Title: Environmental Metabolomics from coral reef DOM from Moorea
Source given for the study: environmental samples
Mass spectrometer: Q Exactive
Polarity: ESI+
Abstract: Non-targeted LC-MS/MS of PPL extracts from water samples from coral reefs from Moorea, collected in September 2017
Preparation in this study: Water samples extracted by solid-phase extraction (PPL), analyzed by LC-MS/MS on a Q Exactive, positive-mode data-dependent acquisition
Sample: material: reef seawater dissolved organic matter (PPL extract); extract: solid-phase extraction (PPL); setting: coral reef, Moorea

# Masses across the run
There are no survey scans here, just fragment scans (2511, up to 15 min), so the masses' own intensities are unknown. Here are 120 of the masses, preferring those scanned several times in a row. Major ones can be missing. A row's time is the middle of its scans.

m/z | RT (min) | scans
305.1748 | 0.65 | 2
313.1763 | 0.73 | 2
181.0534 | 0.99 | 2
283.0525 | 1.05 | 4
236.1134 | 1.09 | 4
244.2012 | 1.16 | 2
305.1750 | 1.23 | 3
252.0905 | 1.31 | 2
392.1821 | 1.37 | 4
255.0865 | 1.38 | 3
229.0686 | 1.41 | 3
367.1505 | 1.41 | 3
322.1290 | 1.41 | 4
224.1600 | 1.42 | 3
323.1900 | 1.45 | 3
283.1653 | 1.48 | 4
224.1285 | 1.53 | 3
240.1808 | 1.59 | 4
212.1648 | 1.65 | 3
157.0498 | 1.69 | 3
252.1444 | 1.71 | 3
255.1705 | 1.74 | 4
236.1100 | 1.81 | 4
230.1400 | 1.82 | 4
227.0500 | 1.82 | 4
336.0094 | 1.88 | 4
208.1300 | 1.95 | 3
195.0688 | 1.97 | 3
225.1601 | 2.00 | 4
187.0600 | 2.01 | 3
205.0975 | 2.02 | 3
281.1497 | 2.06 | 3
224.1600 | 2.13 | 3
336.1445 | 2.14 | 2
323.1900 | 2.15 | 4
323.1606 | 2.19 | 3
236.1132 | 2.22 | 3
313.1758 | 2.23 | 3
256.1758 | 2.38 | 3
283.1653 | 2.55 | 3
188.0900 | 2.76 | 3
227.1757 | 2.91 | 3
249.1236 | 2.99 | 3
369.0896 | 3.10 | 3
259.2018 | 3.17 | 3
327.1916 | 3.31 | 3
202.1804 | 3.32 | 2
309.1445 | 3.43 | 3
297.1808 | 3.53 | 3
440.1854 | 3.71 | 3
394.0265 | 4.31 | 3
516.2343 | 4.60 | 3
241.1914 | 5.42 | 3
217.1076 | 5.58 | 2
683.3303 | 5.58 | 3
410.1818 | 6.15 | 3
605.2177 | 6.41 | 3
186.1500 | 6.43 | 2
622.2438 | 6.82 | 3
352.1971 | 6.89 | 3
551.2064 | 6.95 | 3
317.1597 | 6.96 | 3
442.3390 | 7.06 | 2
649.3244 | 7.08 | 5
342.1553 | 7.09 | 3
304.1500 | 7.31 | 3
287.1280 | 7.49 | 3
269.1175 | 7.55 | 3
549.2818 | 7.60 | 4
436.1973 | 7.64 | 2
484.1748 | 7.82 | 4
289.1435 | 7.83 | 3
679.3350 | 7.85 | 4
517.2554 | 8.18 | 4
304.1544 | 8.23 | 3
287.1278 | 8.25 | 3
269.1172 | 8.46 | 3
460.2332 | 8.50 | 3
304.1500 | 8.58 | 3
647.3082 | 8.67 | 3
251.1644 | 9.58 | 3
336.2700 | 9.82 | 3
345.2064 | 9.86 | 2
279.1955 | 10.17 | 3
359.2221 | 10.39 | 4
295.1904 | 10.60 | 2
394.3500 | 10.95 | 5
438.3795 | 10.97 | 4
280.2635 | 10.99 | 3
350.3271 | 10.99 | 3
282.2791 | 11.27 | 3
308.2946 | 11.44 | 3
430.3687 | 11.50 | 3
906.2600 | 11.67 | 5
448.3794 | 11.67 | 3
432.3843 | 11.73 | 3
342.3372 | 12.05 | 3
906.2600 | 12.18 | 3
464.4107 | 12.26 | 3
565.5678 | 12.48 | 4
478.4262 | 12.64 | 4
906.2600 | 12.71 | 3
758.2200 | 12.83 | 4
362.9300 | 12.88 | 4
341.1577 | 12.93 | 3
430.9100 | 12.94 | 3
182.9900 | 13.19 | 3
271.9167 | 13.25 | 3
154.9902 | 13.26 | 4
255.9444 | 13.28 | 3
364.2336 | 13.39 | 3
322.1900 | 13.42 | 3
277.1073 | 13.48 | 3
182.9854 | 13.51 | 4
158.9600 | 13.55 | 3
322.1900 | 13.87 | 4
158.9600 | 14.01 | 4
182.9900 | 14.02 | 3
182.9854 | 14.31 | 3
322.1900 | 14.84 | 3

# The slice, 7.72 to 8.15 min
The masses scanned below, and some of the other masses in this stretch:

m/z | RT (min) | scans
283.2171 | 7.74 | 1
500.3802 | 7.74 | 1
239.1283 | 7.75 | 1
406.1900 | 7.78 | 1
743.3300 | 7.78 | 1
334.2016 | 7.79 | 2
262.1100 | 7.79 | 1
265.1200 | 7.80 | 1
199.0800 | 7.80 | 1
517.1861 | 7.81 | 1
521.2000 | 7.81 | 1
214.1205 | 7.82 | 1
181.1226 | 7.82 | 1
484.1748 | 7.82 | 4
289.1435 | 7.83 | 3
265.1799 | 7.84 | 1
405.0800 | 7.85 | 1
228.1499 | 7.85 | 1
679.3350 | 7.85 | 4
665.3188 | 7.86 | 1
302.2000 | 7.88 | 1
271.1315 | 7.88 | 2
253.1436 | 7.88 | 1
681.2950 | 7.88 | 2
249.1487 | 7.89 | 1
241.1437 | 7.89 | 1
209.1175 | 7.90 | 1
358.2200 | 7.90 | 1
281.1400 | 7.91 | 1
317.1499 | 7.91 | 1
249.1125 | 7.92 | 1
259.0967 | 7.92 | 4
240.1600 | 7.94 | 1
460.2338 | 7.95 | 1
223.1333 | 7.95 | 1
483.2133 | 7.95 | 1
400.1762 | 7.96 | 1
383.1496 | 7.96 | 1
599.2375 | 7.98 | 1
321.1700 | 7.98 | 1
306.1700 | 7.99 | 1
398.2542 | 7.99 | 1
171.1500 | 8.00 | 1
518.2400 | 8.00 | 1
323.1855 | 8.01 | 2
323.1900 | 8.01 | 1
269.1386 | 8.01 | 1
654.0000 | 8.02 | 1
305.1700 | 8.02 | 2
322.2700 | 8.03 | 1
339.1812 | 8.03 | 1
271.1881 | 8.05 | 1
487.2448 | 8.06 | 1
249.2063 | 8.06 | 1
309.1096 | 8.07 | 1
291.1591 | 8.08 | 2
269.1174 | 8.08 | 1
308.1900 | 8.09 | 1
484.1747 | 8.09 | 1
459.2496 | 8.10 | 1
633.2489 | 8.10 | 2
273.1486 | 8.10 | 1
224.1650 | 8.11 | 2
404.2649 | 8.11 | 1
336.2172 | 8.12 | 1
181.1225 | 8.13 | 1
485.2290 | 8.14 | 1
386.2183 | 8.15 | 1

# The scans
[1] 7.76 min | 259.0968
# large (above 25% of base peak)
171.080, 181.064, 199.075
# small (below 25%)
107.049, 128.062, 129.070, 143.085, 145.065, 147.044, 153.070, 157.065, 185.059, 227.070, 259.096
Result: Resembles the [M+H-H2O]+ spectrum of Plumericin (CC=C1C(=O)OC23C=CC4C(C(=O)OC)=COC(OC12)C43, m/z 273.0757); the precursor differs by +H2 -O. 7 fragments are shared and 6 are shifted. Ion formula C15H15O4+. Treat the relationship as a lead only.
Annotated peaks:
- 129.070 C10H9+ (loss of C5H6O4)
- 143.085 C11H11+ (loss of C4H4O4)
- 145.065 C10H9O+ (loss of C5H6O3)
- 157.065 C11H9O+ (loss of C4H6O3)
- 171.080 C12H11O+ (loss of C3H4O3)
- 181.064 C13H9O+ (loss of C2H6O3)
- 185.059 C12H9O2+ (loss of C3H6O2)
- 199.075 C13H11O2+ (loss of C2H4O2)
- 227.070 C14H11O3+ (loss of CH4O)
- 259.096 precursor

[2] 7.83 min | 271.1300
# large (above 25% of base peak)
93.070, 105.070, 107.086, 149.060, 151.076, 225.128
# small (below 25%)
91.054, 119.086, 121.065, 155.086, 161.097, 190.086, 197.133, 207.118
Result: Small ions: 151.076 C9H11O2+, 121.065 C8H9O+, 119.086 C9H11+, 107.086 C8H11+, 105.070 C8H9+, 93.070 C7H9+, 91.054 C7H7+. Commonly read as 91.054 (benzyl or tropylium), though other structures fit. Candidate ion formulas, none certain: C12H19N2O5+ 0.13.

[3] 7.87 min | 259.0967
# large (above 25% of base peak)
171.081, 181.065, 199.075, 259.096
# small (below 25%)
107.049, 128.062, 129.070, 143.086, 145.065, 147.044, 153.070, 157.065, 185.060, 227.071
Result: Level 3: related to the [M+H-H2O]+ ion of Plumericin, CC=C1C(=O)OC23C=CC4C(C(=O)OC)=COC(OC12)C43, with +H2 -O (-13.9793 Da). (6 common, 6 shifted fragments) Ion formula C15H15O4+. Treat the relationship as a lead only.
Annotated peaks:
- 129.070 C10H9+ (loss of C5H6O4)
- 143.086 C11H11+ (loss of C4H4O4)
- 145.065 C10H9O+ (loss of C5H6O3)
- 157.065 C11H9O+ (loss of C4H6O3)
- 171.081 C12H11O+ (loss of C3H4O3)
- 181.065 C13H9O+ (loss of C2H6O3)
- 185.060 C12H9O2+ (loss of C3H6O2)
- 199.075 C13H11O2+ (loss of C2H4O2)
- 227.071 C14H11O3+ (loss of CH4O)
- 259.096 precursor

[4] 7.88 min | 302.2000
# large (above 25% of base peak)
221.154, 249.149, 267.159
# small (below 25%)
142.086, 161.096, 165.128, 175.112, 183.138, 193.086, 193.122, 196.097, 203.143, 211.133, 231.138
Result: Small ions: 165.128 C11H17O+.

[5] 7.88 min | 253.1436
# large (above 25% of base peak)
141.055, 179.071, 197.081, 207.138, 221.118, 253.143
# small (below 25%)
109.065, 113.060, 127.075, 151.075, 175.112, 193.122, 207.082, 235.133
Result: Likely formula C14H20O4 ([M+H]+, ion C14H21O4+). Estimated probability 0.87.
Annotated peaks:
- 109.065 C7H9O+ (loss of C7H12O3)
- 113.060 C6H9O2+ (loss of C8H12O2)
- 127.075 C7H11O2+ (loss of C7H10O2)
- 141.055 C7H9O3+ (loss of C7H12O)
- 151.075 C9H11O2+ (loss of C5H10O2)
- 175.112 C12H15O+ (loss of C2H6O3)
- 179.071 C10H11O3+ (loss of C4H10O)
- 193.122 C12H17O2+ (loss of C2H4O2)
- 197.081 C10H13O4+ (loss of C4H8)
- 207.138 C13H19O2+ (loss of CH2O2)
- 221.118 C13H17O3+ (loss of CH4O)
- 235.133 C14H19O3+ (loss of H2O)
- 253.143 precursor

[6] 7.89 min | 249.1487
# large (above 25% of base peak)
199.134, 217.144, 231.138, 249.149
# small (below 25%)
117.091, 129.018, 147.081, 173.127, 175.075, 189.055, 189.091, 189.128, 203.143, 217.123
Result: Likely formula C15H20O3 ([M+H]+, ion C15H21O3+). Estimated probability 0.85.
Annotated peaks:
- 117.091 C6H13O2+ (loss of C9H8O)
- 147.081 C10H11O+ (loss of C5H10O2)
- 175.075 C11H11O2+ (loss of C4H10O)
- 189.091 C12H13O2+ (loss of C3H8O)
- 189.128 C13H17O+ (loss of C2H4O2)
- 199.134 C11H19O3+ (loss of C4H2)
- 203.143 C14H19O+ (loss of CH2O2)
- 217.123 C14H17O2+ (loss of CH4O)
- 231.138 C15H19O2+ (loss of H2O)
- 249.149 precursor
Possible structures for C15H20O3 [M+H]+ (probability):
- parthenolide, C=C1C(=O)OC2C1CCC(C)=CCCC1(C)OC21: 12%
- other: 88%

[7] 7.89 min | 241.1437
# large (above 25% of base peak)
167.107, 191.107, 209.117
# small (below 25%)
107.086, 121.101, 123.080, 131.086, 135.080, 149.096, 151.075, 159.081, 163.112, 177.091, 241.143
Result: Likely formula C13H20O4 ([M+H]+, ion C13H21O4+). Estimated probability 0.99.
Annotated peaks:
- 107.086 C8H11+ (loss of C5H10O4)
- 123.080 C8H11O+ (loss of C5H10O3)
- 131.086 C10H11+
- 149.096 C10H13O+ (loss of C3H8O3)
- 159.081 C11H11O+
- 163.112 C11H15O+ (loss of C2H6O3)
- 167.107 C10H15O2+ (loss of C3H6O2)
- 177.091 C11H13O2+
- 191.107 C12H15O2+
- 209.117 C12H17O3+ (loss of CH4O)
- 241.143 precursor

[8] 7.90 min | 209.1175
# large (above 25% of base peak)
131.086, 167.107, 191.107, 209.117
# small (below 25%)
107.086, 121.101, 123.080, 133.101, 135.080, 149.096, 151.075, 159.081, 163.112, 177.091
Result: Composition C12H17O3+; not identified further. Estimated probability 1.00.
Annotated peaks:
- 107.086 C8H11+ (loss of C4H6O3)
- 121.101 C9H13+ (loss of C3H4O3)
- 123.080 C8H11O+ (loss of C4H6O2)
- 131.086 C10H11+ (loss of C2H6O3)
- 133.101 C10H13+ (loss of C2H4O3)
- 135.080 C9H11O+ (loss of C3H6O2)
- 149.096 C10H13O+ (loss of C2H4O2)
- 151.075 C9H11O2+ (loss of C3H6O)
- 159.081 C11H11O+
- 163.112 C11H15O+ (loss of CH2O2)
- 167.107 C10H15O2+ (loss of C2H2O)
- 177.091 C11H13O2+ (loss of CH4O)
- 191.107 C12H15O2+ (loss of H2O)
- 209.117 precursor

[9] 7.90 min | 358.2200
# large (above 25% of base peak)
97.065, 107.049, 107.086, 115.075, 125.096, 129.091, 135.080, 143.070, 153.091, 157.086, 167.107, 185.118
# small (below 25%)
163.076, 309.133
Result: Small ions: 157.086 C8H13O3+, 143.070 C7H11O3+, 135.080 C9H11O+, 129.091 C7H13O2+, 125.096 C8H13O+, 115.075 C6H11O2+, 107.086 C8H11+, 107.049 C7H7O+, 97.065 C6H9O+.

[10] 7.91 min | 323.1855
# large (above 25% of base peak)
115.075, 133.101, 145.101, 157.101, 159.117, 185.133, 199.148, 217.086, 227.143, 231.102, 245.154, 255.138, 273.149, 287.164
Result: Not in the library, but it fragments like a known compound (COC(=O)C1=CC(O)C23OC1CC2(C)CCC(C(C)C)O3) offset by +26.0157 = +C2H2. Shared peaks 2, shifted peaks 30. That gives C18H26O5 ([M+H]+). The link is tentative.
Annotated peaks:
- 133.101 C10H13+ (loss of C8H14O5)
- 145.101 C11H13+ (loss of C7H14O5)
- 157.101 C12H13+ (loss of C6H14O5)
- 159.117 C12H15+ (loss of C6H12O5)
- 185.133 C14H17+ (loss of C4H10O5)
- 199.148 C15H19+ (loss of C3H8O5)
- 227.143 C16H19O+
- 245.154 C16H21O2+ (loss of C2H6O3)
- 255.138 C17H19O2+
- 273.149 C17H21O3+
- 287.164 C18H23O3+ (loss of 2 H2O)

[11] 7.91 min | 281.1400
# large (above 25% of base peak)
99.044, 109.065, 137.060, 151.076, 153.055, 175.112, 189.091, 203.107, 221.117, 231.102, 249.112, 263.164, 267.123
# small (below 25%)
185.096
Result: Likely formula C15H20O5 ([M+H]+, ion C15H21O5+). Estimated probability 0.89.
Annotated peaks:
- 99.044 C5H7O2+ (loss of C10H14O3)
- 109.065 C7H9O+ (loss of C8H12O4)
- 137.060 C8H9O2+ (loss of C7H12O3)
- 151.076 C9H11O2+ (loss of C6H10O3)
- 153.055 C8H9O3+ (loss of C7H12O2)
- 175.112 C12H15O+ (loss of C3H6O4)
- 185.096 C13H13O+
- 189.091 C12H13O2+ (loss of C3H8O3)
- 203.107 C13H15O2+ (loss of C2H6O3)
- 221.117 C13H17O3+ (loss of C2H4O2)
- 231.102 C14H15O3+
- 249.112 C14H17O4+ (loss of CH4O)
- 267.123 C14H19O5+ (loss of CH2)

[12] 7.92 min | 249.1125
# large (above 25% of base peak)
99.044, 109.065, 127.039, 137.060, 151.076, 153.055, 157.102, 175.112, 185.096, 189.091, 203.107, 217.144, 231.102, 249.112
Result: Composition C14H17O4+; not identified further. Estimated probability 1.00.
Annotated peaks:
- 99.044 C5H7O2+ (loss of C9H10O2)
- 109.065 C7H9O+ (loss of C7H8O3)
- 127.039 C6H7O3+ (loss of C8H10O)
- 137.060 C8H9O2+ (loss of C6H8O2)
- 151.076 C9H11O2+ (loss of C5H6O2)
- 153.055 C8H9O3+ (loss of C6H8O)
- 157.102 C12H13+ (loss of C2H4O4)
- 175.112 C12H15O+ (loss of C2H2O3)
- 185.096 C13H13O+ (loss of CH2O2 + H2O)
- 189.091 C12H13O2+ (loss of C2H4O2)
- 203.107 C13H15O2+ (loss of CH2O2)
- 231.102 C14H15O3+ (loss of H2O)
- 249.112 precursor

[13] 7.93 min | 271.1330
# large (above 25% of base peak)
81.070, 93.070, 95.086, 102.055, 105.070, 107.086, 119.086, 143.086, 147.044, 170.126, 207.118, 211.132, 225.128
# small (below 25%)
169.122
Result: Appears at about the same time as scan 6, and the two masses fit one molecule, C15H20O3, as [M+H]+ there and [M+Na]+ here. Without that clue: Composition C17H19O3+; not identified further. Estimated probability 1.00.
Annotated peaks:
- 81.070 C6H9+ (loss of C11H10O3)
- 93.070 C7H9+ (loss of C10H10O3)
- 95.086 C7H11+ (loss of C10H8O3)
- 105.070 C8H9+ (loss of C9H10O3)
- 107.086 C8H11+ (loss of C9H8O3)
- 119.086 C9H11+ (loss of C8H8O3)
- 143.086 C11H11+ (loss of C6H8O3)
- 147.044 C9H7O2+ (loss of C8H12O)
- 207.118 C16H15+ (loss of CH2O2 + H2O)
- 225.128 C16H17O+ (loss of CH2O2)

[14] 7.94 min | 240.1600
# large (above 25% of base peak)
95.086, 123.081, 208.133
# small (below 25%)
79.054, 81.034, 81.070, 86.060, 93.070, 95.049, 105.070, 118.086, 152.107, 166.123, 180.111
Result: Likely formula C13H21NO3 ([M+H]+, ion C13H22NO3+). Estimated probability 0.74.
Annotated peaks:
- 81.034 C5H5O+ (loss of C8H17NO2)
- 81.070 C6H9+ (loss of C7H13NO3)
- 86.060 C4H8NO+ (loss of C9H14O2)
- 93.070 C7H9+ (loss of C6H13NO3)
- 95.049 C6H7O+ (loss of C7H15NO2)
- 95.086 C7H11+ (loss of C6H11NO3)
- 118.086 C5H12NO2+ (loss of C8H10O)
- 123.081 C8H11O+ (loss of C5H11NO2)
- 152.107 C9H14NO+ (loss of C4H8O2)
- 208.133 C12H18NO2+ (loss of CH4O)

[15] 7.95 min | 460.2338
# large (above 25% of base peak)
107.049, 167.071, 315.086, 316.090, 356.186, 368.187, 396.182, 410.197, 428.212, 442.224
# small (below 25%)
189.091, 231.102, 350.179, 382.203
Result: Best ion formula, uncertain: C25H34NO7+. Estimated probability 0.89.
Annotated peaks:
- 107.049 C7H7O+
- 167.071 C9H11O3+
- 189.091 C12H13O2+
- 231.102 C14H15O3+
- 315.086 C17H15O6+ (loss of C8H19NO)
- 356.186 C21H26NO4+ (loss of C4H8O3)
- 368.187 C22H26NO4+ (loss of C3H8O3)
- 382.203 C23H28NO4+ (loss of C2H6O3)
- 396.182 C23H26NO5+
- 410.197 C24H28NO5+
- 442.224 C25H32NO6+ (loss of H2O)

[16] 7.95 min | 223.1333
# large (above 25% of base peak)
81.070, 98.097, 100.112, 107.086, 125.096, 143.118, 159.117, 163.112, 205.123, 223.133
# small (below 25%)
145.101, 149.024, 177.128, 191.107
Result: Composition C13H19O3+; not identified further. Estimated probability 1.00.
Annotated peaks:
- 81.070 C6H9+ (loss of C7H10O3)
- 107.086 C8H11+ (loss of C5H8O3)
- 125.096 C8H13O+ (loss of C5H6O2)
- 145.101 C11H13+ (loss of C2H6O3)
- 159.117 C12H15+ (loss of CH2O2 + H2O)
- 163.112 C11H15O+ (loss of C2H4O2)
- 177.128 C12H17O+ (loss of CH2O2)
- 191.107 C12H15O2+ (loss of CH4O)
- 205.123 C13H17O2+ (loss of H2O)
- 223.133 precursor

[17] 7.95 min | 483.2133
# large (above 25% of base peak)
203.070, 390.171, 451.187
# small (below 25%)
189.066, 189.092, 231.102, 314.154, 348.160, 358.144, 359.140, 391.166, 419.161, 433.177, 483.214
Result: Likely formula C26H30N2O7 ([M+H]+, ion C26H31N2O7+). Estimated probability 0.94.
Annotated peaks:
- 189.066 C10H9N2O2+
- 189.092 C12H13O2+
- 203.070 C12H11O3+
- 231.102 C14H15O3+
- 314.154 C22H20NO+ (loss of C4H11NO6)
- 348.160 C22H22NO3+ (loss of C4H9NO4)
- 358.144 C23H20NO3+
- 390.171 C24H24NO4+ (loss of C2H7NO3)
- 391.166 C23H23N2O4+ (loss of C3H8O3)
- 419.161 C24H23N2O5+
- 433.177 C25H25N2O5+
- 451.187 C25H27N2O6+ (loss of CH4O)
- 483.214 precursor

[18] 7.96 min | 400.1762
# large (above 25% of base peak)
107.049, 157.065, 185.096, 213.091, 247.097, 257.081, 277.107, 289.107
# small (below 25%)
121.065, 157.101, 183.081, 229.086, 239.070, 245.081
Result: Likely formula C22H22O6 ([M+NH4]+, ion C22H26NO6+). Estimated probability 0.84.
Annotated peaks:
- 107.049 C7H7O+
- 121.065 C8H9O+
- 157.065 C11H9O+
- 157.101 C12H13+
- 183.081 C13H11O+
- 185.096 C13H13O+
- 213.091 C14H13O2+ (loss of C8H13NO4)
- 229.086 C14H13O3+ (loss of C8H13NO3)
- 239.070 C15H11O3+ (loss of C7H15NO3)
- 245.081 C14H13O4+ (loss of C8H13NO2)
- 247.097 C14H15O4+ (loss of C8H11NO2)
- 257.081 C15H13O4+ (loss of C7H13NO2)
- 277.107 C15H17O5+ (loss of C7H9NO)
- 289.107 C16H17O5+ (loss of C6H9NO)

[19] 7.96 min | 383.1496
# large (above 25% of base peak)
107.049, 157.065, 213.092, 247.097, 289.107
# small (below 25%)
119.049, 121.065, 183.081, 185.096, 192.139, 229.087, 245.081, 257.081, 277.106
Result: Appears at about the same time as scan 18, and together they fit one molecule, C22H22O6, as [M+NH4]+ there and [M+H]+ here. The ion is then C22H23O6+.
Annotated peaks:
- 107.049 C7H7O+
- 119.049 C8H7O+
- 121.065 C8H9O+
- 157.065 C11H9O+
- 183.081 C13H11O+
- 185.096 C13H13O+ (loss of C9H10O5)
- 213.092 C14H13O2+ (loss of C8H10O4)
- 229.087 C14H13O3+ (loss of C8H10O3)
- 245.081 C14H13O4+ (loss of C8H10O2)
- 247.097 C14H15O4+ (loss of C8H8O2)
- 257.081 C15H13O4+ (loss of C7H10O2)
- 277.106 C15H17O5+ (loss of C7H6O)
- 289.107 C16H17O5+ (loss of C6H6O)

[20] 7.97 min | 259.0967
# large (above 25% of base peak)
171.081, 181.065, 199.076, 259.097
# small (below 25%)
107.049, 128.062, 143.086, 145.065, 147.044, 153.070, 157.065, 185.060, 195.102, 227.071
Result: Composition C15H15O4+; not identified further. Estimated probability 1.00.
Annotated peaks:
- 107.049 C7H7O+ (loss of C8H8O3)
- 143.086 C11H11+ (loss of C4H4O4)
- 145.065 C10H9O+ (loss of C5H6O3)
- 147.044 C9H7O2+ (loss of C6H8O2)
- 153.070 C12H9+ (loss of C3H6O4)
- 157.065 C11H9O+ (loss of C4H6O3)
- 171.081 C12H11O+ (loss of C3H4O3)
- 181.065 C13H9O+ (loss of C2H6O3)
- 185.060 C12H9O2+ (loss of C3H6O2)
- 199.076 C13H11O2+ (loss of C2H4O2)
- 227.071 C14H11O3+ (loss of CH4O)
- 259.097 precursor

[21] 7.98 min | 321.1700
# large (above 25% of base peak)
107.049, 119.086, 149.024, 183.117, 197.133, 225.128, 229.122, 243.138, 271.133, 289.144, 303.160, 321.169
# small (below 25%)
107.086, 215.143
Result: Composition C18H25O5+; not identified further. Estimated probability 0.99.
Annotated peaks:
- 107.049 C7H7O+
- 107.086 C8H11+
- 119.086 C9H11+
- 149.024 C8H5O3+ (loss of C10H20O2)
- 183.117 C14H15+ (loss of C4H10O5)
- 197.133 C15H17+ (loss of C3H8O5)
- 215.143 C15H19O+ (loss of C3H6O4)
- 225.128 C16H17O+
- 229.122 C15H17O2+ (loss of C3H8O3)
- 243.138 C16H19O2+ (loss of C2H6O3)
- 271.133 C17H19O3+
- 289.144 C17H21O4+ (loss of CH4O)
- 303.160 C18H23O4+ (loss of H2O)
- 321.169 precursor

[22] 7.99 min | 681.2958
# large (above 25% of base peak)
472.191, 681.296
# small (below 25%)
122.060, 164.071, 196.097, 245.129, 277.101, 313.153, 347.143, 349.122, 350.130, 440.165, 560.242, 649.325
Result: Small ions: 122.060 C7H8NO+.

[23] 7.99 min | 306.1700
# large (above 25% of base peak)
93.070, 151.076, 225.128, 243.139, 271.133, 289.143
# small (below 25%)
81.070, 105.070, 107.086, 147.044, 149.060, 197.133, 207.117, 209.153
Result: Likely formula C17H20O4 ([M+NH4]+, ion C17H24NO4+). Estimated probability 0.97.
Annotated peaks:
- 81.070 C6H9+
- 93.070 C7H9+
- 105.070 C8H9+
- 107.086 C8H11+ (loss of C9H13NO4)
- 147.044 C9H7O2+ (loss of C8H17NO2)
- 149.060 C9H9O2+ (loss of C8H15NO2)
- 151.076 C9H11O2+ (loss of C8H13NO2)
- 197.133 C15H17+ (loss of C2H7NO4)
- 207.117 C16H15+
- 209.153 C13H21O2+ (loss of C4H3NO2)
- 225.128 C16H17O+
- 243.139 C16H19O2+ (loss of CH5NO2)
- 271.133 C17H19O3+ (loss of H2O + NH3)
- 289.143 C17H21O4+ (loss of NH3)

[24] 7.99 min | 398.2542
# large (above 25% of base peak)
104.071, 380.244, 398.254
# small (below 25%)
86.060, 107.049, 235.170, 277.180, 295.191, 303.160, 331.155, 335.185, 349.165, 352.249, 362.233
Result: Composition C21H36NO6+; not identified further. Estimated probability 0.99.
Annotated peaks:
- 86.060 C4H8NO+
- 104.071 C4H10NO2+
- 107.049 C7H7O+
- 235.170 C15H23O2+ (loss of C6H13NO4)
- 277.180 C17H25O3+ (loss of C4H11NO3)
- 295.191 C17H27O4+ (loss of C4H9NO2)
- 303.160 C18H23O4+
- 335.185 C19H27O5+
- 352.249 C20H34NO4+ (loss of CH2O2)
- 362.233 C21H32NO4+ (loss of 2 H2O)
- 380.244 C21H34NO5+ (loss of H2O)
- 398.254 precursor

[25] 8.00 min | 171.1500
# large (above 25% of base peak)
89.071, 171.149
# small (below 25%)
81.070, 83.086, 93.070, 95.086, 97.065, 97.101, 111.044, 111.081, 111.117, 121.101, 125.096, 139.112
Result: Likely formula C9H18N2O ([M+H]+, ion C9H19N2O+). Estimated probability 0.87.
Annotated peaks:
- 81.070 C6H9+ (loss of C3H10N2O)
- 83.086 C6H11+ (loss of C3H8N2O)
- 89.071 C3H9N2O+ (loss of C6H10)
- 93.070 C7H9+
- 95.086 C7H11+ (loss of C2H8N2O)
- 97.065 C6H9O+ (loss of C3H10N2)
- 97.101 C7H13+ (loss of C2H6N2O)
- 111.081 C7H11O+ (loss of C2H8N2)
- 111.117 C8H15+ (loss of CH4N2O)
- 125.096 C8H13O+ (loss of CH6N2)
- 171.149 precursor
Possible structures for C9H18N2O [M+H]+ (probability):
- 3-Cyclohexyl-1,1-dimethylurea, CN(C)C(=O)NC1CCCCC1: 14%
- 1-Cyclohexyl-3-ethylurea, CCNC(=O)NC1CCCCC1: 5%
- other: 81%

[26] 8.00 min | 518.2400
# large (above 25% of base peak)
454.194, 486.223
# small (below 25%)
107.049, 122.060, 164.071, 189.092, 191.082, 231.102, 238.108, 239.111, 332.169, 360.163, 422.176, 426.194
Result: Small ions: 122.060 C7H8NO+, 107.049 C7H7O+.

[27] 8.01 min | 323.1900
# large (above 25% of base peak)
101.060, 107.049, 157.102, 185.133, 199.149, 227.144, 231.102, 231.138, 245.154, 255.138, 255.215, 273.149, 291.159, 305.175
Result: Small ions: 157.102 C12H13+, 107.049 C7H7O+, 101.060 C5H9O2+.

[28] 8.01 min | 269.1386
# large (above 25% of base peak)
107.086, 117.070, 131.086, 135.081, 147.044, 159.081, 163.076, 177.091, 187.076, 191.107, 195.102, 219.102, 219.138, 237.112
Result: Composition C14H21O5+; not identified further. Estimated probability 1.00.
Annotated peaks:
- 107.086 C8H11+ (loss of C6H10O5)
- 117.070 C9H9+ (loss of C5H12O5)
- 131.086 C10H11+ (loss of C4H10O5)
- 135.081 C9H11O+ (loss of C5H10O4)
- 147.044 C9H7O2+
- 159.081 C11H11O+
- 163.076 C10H11O2+ (loss of C4H10O3)
- 177.091 C11H13O2+ (loss of C3H8O3)
- 187.076 C12H11O2+
- 191.107 C12H15O2+ (loss of C2H6O3)
- 195.102 C11H15O3+ (loss of C3H6O2)
- 219.102 C13H15O3+
- 237.112 C13H17O4+ (loss of CH4O)

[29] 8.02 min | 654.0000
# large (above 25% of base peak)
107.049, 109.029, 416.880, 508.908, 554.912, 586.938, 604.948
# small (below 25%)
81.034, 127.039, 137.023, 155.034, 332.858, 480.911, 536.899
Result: Reads as inorganic or metal-containing ion. Estimated probability 0.80.

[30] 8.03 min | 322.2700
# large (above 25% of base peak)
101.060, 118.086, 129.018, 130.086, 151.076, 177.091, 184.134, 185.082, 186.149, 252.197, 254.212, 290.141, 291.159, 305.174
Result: Small ions: 130.086 C6H12NO2+, 118.086 C5H12NO2+, 101.060 C5H9O2+.

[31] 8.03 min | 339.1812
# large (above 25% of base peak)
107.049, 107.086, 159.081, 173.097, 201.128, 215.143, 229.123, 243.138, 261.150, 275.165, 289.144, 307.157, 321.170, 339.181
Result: Likely formula C18H26O6 ([M+H]+, ion C18H27O6+). Estimated probability 0.84.
Annotated peaks:
- 107.049 C7H7O+
- 107.086 C8H11+
- 159.081 C11H11O+ (loss of C7H16O5)
- 173.097 C12H13O+ (loss of C6H14O5)
- 201.128 C14H17O+ (loss of C4H10O5)
- 215.143 C15H19O+ (loss of C3H8O5)
- 229.123 C15H17O2+
- 243.138 C16H19O2+
- 261.150 C16H21O3+ (loss of C2H6O3)
- 275.165 C17H23O3+ (loss of CH2O2 + H2O)
- 289.144 C17H21O4+
- 321.170 C18H25O5+ (loss of H2O)
- 339.181 precursor

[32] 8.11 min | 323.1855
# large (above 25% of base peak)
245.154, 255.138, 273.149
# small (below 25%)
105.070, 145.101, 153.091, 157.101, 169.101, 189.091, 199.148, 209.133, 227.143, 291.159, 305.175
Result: Likely formula C18H26O5 ([M+H]+, ion C18H27O5+). Estimated probability 0.90.
Annotated peaks:
- 105.070 C8H9+
- 145.101 C11H13+ (loss of C7H14O5)
- 153.091 C9H13O2+ (loss of C9H14O3)
- 157.101 C12H13+ (loss of C6H14O5)
- 169.101 C13H13+
- 189.091 C12H13O2+ (loss of C6H14O3)
- 199.148 C15H19+ (loss of C3H8O5)
- 209.133 C16H17+
- 227.143 C16H19O+
- 245.154 C16H21O2+ (loss of C2H6O3)
- 255.138 C17H19O2+
- 273.149 C17H21O3+
- 291.159 C17H23O4+ (loss of CH4O)
- 305.175 C18H25O4+ (loss of H2O)

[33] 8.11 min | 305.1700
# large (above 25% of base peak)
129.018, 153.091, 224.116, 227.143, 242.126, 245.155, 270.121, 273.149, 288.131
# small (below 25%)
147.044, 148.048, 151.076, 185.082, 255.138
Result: Small ions: 129.018 C5H5O4+.

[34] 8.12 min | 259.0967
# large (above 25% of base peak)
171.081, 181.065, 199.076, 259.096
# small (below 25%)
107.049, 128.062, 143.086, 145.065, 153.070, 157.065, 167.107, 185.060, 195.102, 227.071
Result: Composition C15H15O4+; not identified further. Estimated probability 1.00.
Annotated peaks:
- 107.049 C7H7O+ (loss of C8H8O3)
- 143.086 C11H11+ (loss of C4H4O4)
- 145.065 C10H9O+ (loss of C5H6O3)
- 153.070 C12H9+ (loss of C3H6O4)
- 157.065 C11H9O+ (loss of C4H6O3)
- 171.081 C12H11O+ (loss of C3H4O3)
- 181.065 C13H9O+ (loss of C2H6O3)
- 185.060 C12H9O2+ (loss of C3H6O2)
- 199.076 C13H11O2+ (loss of C2H4O2)
- 227.071 C14H11O3+ (loss of CH4O)
- 259.096 precursor

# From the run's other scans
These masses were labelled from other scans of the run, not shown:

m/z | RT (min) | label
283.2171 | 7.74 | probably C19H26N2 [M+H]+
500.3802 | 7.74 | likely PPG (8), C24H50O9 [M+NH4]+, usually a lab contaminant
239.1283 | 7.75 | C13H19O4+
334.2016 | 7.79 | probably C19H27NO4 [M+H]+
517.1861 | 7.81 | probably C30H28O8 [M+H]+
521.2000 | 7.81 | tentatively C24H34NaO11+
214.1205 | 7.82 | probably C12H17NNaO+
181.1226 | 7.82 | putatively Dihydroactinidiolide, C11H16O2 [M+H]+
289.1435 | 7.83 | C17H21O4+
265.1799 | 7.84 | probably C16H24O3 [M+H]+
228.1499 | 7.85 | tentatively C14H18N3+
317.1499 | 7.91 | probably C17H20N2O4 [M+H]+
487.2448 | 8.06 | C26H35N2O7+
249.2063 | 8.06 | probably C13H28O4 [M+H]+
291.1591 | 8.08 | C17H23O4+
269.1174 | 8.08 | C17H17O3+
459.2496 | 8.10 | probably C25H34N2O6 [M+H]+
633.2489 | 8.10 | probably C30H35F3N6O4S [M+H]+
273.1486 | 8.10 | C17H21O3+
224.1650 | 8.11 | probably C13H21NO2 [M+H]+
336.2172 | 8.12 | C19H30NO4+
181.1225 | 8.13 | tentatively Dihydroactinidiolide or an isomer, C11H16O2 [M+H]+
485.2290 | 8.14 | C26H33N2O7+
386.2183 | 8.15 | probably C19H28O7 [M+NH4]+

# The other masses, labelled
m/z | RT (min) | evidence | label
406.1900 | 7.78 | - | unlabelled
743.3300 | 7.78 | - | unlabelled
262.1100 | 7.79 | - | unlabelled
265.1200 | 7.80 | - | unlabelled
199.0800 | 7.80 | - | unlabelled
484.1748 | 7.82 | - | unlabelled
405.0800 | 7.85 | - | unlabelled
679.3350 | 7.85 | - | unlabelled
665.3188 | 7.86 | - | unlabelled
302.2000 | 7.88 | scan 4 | unlabelled
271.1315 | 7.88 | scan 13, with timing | C17H19O3+, though it may just be [M+Na]+ of the molecule that gives 249.1487 (C15H20O3)
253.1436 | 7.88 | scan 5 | probably C14H20O4 [M+H]+
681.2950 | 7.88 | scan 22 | unlabelled
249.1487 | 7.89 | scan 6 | probably C15H20O3 [M+H]+
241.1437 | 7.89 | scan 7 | probably C13H20O4 [M+H]+
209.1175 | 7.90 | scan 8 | C12H17O3+
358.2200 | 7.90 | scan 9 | unlabelled
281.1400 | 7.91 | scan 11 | probably C15H20O5 [M+H]+
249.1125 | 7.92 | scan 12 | C14H17O4+
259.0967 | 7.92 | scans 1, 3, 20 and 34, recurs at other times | C15H15O4+ (perhaps background, or a peak's tail)
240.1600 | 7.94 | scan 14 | probably C13H21NO3 [M+H]+
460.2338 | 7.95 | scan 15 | tentatively C25H34NO7+
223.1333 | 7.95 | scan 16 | C13H19O3+
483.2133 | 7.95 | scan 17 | probably C26H30N2O7 [M+H]+
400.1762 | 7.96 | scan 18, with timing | probably [M+NH4]+ of the molecule that gives 383.1496 (C22H22O6)
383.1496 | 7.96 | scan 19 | probably C22H22O6 [M+H]+
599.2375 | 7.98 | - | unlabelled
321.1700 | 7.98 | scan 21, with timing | probably [M+H-H2O]+ of the molecule that gives 339.1812 (C18H26O6)
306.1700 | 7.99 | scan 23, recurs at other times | probably C17H20O4 [M+NH4]+ (perhaps background, or a peak's tail)
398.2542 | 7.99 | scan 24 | C21H36NO6+
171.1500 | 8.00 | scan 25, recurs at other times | probably C9H18N2O [M+H]+ (perhaps background, or a peak's tail)
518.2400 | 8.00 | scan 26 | unlabelled
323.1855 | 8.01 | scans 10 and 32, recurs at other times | probably C18H26O5 [M+H]+ (perhaps background, or a peak's tail)
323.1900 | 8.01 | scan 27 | unlabelled
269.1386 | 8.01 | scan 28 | C14H21O5+
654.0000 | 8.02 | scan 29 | probably an inorganic or metal-containing ion
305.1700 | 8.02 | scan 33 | unlabelled
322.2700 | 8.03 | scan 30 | unlabelled
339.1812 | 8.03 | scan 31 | probably C18H26O6 [M+H]+
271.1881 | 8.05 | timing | probably [M+Na]+ of the molecule that gives 249.2063 (C13H28O4)
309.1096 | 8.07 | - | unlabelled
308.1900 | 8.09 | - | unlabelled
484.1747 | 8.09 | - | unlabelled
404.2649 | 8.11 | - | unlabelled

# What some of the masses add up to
- At 7.96 min, 2 masses probably come from one molecule, C22H22O6: 383.1496 [M+H]+ and 400.1762 [M+NH4]+.
- At 8.03 min, 2 masses probably come from one molecule, C18H26O6: 339.1812 [M+H]+ and 321.1700 [M+H-H2O]+.
- At 8.06 min, 2 masses probably come from one molecule, C13H28O4: 249.2063 [M+H]+ and 271.1881 [M+Na]+.